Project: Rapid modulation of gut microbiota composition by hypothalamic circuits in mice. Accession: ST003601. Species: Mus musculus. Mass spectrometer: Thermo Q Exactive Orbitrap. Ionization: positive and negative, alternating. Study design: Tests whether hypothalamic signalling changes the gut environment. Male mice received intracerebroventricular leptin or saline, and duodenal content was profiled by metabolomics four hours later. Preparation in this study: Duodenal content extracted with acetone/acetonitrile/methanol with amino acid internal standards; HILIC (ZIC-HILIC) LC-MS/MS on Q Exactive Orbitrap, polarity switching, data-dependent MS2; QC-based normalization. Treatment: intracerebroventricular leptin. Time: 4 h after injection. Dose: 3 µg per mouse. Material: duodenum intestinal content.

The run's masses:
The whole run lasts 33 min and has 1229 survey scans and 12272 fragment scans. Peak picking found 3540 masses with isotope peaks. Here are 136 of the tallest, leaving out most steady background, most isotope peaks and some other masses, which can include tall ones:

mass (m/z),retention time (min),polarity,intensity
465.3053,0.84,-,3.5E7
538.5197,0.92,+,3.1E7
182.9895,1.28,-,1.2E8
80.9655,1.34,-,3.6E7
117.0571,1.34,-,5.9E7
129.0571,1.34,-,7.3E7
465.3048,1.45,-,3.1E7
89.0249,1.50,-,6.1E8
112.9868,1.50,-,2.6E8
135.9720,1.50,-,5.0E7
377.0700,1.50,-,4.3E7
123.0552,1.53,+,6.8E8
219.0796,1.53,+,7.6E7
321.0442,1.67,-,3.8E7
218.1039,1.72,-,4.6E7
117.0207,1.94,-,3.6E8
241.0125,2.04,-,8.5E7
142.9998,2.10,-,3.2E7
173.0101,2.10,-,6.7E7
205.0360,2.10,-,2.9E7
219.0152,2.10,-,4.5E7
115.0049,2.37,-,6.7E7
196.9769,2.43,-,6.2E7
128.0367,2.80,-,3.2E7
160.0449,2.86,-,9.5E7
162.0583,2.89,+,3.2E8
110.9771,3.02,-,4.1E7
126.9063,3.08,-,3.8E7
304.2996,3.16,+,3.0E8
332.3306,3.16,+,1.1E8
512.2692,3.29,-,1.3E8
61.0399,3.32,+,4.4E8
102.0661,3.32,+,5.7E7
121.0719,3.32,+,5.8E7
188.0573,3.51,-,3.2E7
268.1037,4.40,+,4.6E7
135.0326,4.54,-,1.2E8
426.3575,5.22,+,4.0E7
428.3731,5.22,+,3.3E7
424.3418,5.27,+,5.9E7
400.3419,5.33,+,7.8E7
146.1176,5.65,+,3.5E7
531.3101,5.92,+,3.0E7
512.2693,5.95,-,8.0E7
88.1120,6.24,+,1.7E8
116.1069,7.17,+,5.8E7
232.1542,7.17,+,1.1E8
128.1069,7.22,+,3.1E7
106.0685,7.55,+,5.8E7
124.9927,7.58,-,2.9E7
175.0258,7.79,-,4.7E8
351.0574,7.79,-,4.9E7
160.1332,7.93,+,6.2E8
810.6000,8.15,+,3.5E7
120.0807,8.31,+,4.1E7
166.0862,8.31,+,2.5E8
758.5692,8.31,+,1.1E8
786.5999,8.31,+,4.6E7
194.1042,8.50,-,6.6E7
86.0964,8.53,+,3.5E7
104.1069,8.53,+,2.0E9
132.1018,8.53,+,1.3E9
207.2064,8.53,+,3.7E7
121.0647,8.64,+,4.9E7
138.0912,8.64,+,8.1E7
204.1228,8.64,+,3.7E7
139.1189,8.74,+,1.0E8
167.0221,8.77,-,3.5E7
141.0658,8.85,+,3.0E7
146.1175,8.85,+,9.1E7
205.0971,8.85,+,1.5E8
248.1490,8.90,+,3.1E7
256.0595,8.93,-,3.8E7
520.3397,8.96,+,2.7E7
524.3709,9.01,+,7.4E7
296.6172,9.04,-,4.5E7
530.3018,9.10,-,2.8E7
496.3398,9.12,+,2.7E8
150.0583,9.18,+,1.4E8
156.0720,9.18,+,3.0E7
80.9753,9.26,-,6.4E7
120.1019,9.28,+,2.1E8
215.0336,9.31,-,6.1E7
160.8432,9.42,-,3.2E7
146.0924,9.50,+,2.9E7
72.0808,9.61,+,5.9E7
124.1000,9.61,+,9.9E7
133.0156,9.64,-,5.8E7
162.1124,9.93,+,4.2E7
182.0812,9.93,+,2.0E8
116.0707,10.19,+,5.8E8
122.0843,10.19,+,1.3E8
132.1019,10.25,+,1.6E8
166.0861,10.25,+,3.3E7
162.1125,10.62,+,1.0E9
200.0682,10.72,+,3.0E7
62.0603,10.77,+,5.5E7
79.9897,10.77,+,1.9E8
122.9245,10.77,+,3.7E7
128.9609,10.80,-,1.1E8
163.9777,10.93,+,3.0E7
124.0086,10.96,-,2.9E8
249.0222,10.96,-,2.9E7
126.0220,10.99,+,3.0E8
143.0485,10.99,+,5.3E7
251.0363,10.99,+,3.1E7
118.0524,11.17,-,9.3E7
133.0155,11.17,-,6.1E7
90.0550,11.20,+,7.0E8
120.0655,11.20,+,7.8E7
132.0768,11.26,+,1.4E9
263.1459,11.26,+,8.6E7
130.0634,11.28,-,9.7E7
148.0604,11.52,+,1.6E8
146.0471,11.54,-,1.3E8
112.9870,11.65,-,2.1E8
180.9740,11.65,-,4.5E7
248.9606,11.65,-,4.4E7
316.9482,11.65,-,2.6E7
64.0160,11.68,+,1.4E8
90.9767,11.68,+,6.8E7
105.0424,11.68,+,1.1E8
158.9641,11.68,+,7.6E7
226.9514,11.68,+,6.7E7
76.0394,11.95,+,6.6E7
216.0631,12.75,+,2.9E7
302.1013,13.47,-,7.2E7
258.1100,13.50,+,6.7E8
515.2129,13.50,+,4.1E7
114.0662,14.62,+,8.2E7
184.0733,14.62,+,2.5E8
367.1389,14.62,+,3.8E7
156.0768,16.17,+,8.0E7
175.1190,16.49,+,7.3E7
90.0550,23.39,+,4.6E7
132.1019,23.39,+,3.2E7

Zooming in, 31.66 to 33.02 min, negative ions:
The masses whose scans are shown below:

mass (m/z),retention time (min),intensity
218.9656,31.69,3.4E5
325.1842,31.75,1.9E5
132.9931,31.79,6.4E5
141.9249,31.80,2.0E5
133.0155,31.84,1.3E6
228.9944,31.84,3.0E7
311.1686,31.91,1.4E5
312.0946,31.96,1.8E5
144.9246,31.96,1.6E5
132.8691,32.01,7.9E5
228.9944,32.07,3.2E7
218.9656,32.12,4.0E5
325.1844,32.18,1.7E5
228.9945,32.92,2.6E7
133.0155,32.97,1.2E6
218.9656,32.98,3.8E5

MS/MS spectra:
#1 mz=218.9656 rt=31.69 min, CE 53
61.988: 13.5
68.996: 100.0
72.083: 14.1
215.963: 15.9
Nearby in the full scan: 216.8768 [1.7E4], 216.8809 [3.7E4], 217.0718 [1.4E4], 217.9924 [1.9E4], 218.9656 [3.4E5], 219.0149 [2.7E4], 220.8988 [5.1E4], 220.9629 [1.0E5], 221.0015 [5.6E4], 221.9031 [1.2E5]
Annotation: Ion formula probably C3H2ClF6O2-. This scan alone may not settle the call. Confidence 0.83.
Annotated peaks:
68.996 CF3-

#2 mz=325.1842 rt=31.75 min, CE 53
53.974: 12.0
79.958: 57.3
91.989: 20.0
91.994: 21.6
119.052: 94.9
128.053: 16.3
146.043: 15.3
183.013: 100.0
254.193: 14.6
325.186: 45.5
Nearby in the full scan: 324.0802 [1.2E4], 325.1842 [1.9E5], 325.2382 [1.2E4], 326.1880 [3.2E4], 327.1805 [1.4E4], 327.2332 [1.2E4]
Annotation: The ion is C18H29O3S-. This scan alone may not settle the call.

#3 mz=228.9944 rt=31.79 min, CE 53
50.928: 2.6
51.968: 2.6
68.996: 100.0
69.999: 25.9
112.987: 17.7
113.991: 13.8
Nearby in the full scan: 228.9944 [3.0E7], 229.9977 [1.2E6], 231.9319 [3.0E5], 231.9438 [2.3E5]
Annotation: The ion is C4H3F6O4-. This scan alone may not settle the call. Confidence 0.97.
Annotated peaks:
68.996 CF3-

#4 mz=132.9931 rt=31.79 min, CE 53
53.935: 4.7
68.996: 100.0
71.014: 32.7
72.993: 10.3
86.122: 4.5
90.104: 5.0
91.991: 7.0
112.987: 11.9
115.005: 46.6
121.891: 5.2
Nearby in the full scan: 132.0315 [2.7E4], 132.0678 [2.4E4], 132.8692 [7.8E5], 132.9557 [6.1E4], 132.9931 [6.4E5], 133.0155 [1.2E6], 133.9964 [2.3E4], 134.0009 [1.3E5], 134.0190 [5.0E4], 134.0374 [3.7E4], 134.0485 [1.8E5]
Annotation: Fragments with one fitting formula: 71.014 C3H3O2-. No confident formula. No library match. The spectrum may be mixed.

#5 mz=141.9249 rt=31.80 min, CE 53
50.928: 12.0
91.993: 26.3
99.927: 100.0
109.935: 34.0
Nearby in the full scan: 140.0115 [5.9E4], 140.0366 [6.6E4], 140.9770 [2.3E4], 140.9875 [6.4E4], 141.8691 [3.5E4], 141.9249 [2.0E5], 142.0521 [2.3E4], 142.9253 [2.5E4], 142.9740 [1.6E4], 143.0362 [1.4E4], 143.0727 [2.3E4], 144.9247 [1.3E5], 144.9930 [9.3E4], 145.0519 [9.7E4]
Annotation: Likely inorganic or metal-containing ion. This scan alone may not settle the call. Confidence 0.78.

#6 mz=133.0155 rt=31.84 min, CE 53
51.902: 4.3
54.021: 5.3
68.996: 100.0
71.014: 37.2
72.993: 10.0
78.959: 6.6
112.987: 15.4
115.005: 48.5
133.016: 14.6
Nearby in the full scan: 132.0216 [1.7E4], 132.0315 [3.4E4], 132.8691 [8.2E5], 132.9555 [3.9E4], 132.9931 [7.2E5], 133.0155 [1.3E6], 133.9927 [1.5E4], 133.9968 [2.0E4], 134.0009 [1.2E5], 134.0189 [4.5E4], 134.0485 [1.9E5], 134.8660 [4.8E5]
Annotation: Ion formula probably C5HN4O-. This scan alone may not settle the call. The spectrum may be mixed.

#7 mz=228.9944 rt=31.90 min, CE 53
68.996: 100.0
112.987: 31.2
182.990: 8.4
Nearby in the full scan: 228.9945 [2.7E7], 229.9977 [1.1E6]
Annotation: Ion formula probably C4H3F6O4-. Confidence 0.84.
Annotated peaks:
68.996 CF3-
182.990 C3HF6O2-

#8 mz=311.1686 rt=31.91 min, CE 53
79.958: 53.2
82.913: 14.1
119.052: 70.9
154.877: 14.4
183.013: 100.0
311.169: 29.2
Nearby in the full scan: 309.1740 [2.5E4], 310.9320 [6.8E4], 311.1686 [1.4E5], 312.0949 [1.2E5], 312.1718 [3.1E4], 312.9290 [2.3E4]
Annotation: Ion C17H27O3S-, likely [M-H]- of C17H28O3S; structure open. This scan alone may not settle the call. Confidence 0.93.
Chance of each structure for C17H28O3S [M-H]-:
C11-LAS, CCCCCCC(CCCC)c1ccc(S(=O)(=O)O)cc1 (0.10)
4-undecan-3-ylbenzenesulfonic acid, CCCCCCCCC(CC)c1ccc(S(=O)(=O)O)cc1 (0.06)
4-undecan-6-ylbenzenesulfonic acid, CCCCCC(CCCCC)c1ccc(S(=O)(=O)O)cc1 (0.05)
4-undecan-4-ylbenzenesulfonic acid, CCCCCCCC(CCC)c1ccc(S(=O)(=O)O)cc1 (in silico) (0.04)
other (0.75)
Annotated peaks:
183.013 C8H7O3S-
311.169 precursor

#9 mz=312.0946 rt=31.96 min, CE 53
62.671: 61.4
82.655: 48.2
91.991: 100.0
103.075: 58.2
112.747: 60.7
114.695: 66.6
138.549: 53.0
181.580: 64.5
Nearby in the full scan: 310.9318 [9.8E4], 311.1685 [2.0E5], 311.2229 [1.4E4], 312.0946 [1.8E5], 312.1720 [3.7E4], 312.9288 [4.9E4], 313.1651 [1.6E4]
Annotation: Ion formula probably C11H14N5O6-. This scan alone may not settle the call. Some main peaks are unassigned, so the spectrum may be mixed.

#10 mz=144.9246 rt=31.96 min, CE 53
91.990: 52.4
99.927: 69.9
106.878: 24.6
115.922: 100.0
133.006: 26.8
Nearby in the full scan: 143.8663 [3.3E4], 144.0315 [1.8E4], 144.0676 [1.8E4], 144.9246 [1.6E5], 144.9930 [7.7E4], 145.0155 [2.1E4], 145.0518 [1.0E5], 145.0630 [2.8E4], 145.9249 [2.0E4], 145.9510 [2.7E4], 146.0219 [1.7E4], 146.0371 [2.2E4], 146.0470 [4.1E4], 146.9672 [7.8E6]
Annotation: Likely inorganic or metal-containing ion. Confidence 0.65. The spectrum may be mixed.

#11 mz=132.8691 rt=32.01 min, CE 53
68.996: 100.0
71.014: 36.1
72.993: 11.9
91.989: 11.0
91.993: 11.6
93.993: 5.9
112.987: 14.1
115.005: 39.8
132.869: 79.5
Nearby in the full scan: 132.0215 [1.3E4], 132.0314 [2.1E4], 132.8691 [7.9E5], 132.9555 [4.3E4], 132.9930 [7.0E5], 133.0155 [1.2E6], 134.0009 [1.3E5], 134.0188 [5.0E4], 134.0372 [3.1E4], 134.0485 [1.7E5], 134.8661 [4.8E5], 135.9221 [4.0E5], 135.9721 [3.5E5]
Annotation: No confident formula. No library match. The spectrum may be mixed.

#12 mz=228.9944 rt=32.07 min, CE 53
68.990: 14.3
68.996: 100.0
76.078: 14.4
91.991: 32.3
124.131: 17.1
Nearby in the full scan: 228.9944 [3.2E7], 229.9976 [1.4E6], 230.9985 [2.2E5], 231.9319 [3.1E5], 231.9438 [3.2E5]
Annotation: The ion is C4H3F6O4-. This scan alone may not settle the call. Confidence 0.97.
Annotated peaks:
68.996 CF3-

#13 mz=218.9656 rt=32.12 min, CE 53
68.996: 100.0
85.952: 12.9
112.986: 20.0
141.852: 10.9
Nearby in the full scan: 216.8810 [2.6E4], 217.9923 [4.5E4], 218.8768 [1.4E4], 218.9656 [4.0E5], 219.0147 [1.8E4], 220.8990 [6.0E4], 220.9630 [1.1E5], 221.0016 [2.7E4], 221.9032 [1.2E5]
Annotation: [M+Cl]- of C3H2F6O2, probably 1,1,1,3,3,3-hexafluoropropane-2,2-diol, OC(O)(C(F)(F)F)C(F)(F)F. This scan alone may not settle the call. Confidence 0.75.
Chance of each structure for C3H2F6O2 [M+Cl]-:
1,1,1,3,3,3-hexafluoropropane-2,2-diol, OC(O)(C(F)(F)F)C(F)(F)F (0.75)
other (0.25)
Annotated peaks:
68.996 CF3-

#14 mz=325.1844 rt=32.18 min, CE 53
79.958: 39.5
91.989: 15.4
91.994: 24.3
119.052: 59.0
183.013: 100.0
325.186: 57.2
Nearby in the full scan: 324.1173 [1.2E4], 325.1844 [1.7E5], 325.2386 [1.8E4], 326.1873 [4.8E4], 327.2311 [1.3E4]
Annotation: The ion is C18H29O3S-. This scan alone may not settle the call.

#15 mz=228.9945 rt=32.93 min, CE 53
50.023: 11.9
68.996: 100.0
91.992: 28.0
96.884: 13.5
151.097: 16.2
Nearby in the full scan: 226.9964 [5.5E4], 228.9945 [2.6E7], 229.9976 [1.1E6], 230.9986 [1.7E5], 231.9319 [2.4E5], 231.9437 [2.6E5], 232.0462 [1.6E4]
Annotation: The ion is C4H3F6O4-. Confidence 0.97. Likely class: Organooxygen compounds. This scan alone may not settle the call.
Annotated peaks:
68.996 CF3-

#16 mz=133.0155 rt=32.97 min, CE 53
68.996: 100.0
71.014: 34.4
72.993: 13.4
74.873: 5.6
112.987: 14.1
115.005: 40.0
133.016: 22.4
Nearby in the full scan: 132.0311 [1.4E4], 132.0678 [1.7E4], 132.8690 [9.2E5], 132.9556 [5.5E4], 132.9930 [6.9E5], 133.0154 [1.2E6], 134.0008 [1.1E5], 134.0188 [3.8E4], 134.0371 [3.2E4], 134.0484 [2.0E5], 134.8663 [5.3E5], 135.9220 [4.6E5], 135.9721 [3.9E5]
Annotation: Precursor loses H2O to 115.005. Fragments with one fitting formula: 72.993 C2HO3-, 71.014 C3H3O2-. No confident formula. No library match. The spectrum may be mixed.

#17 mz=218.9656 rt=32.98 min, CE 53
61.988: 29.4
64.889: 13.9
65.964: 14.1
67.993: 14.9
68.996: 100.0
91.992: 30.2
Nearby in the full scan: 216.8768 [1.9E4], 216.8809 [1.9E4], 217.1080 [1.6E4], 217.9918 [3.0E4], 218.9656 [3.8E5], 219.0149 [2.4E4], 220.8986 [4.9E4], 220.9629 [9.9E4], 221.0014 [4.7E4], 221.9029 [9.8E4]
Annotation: Ion formula probably C3H2ClF6O2-. This scan alone may not settle the call. Some main peaks are unassigned, so the spectrum may be mixed.

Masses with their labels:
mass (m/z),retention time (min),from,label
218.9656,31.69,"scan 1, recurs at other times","tentatively C3H2ClF6O2- (perhaps background, or a peak's tail)"
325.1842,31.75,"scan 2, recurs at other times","probably C18H29O3S- (perhaps background, or a peak's tail)"
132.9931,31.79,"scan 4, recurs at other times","no label (perhaps background, or a peak's tail)"
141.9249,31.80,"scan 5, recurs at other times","probably an inorganic or metal-containing ion (perhaps background, or a peak's tail)"
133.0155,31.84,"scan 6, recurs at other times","tentatively C5HN4O- (the spectrum may be mixed) (perhaps background, or a peak's tail)"
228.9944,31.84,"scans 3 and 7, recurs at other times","probably C4H3F6O4- (perhaps background, or a peak's tail)"
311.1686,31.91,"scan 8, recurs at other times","probably C17H28O3S [M-H]- (perhaps background, or a peak's tail)"
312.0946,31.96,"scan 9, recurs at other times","tentatively C11H14N5O6- (the spectrum may be mixed) (perhaps background, or a peak's tail)"
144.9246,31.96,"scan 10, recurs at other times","probably an inorganic or metal-containing ion (perhaps background, or a peak's tail)"
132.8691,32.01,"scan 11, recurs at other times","no label (perhaps background, or a peak's tail)"
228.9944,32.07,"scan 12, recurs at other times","probably C4H3F6O4- (perhaps background, or a peak's tail)"
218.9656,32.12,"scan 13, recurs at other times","likely 1,1,1,3,3,3-hexafluoropropane-2,2-diol, C3H2F6O2 [M+Cl]-, usually a lab contaminant (perhaps background, or a peak's tail)"
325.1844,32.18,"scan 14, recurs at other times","probably C18H29O3S- (perhaps background, or a peak's tail)"
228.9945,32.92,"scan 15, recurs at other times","probably C4H3F6O4- (perhaps background, or a peak's tail)"
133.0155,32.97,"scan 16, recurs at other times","no label (perhaps background, or a peak's tail)"
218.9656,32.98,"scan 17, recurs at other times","tentatively C3H2ClF6O2- (the spectrum may be mixed) (perhaps background, or a peak's tail)"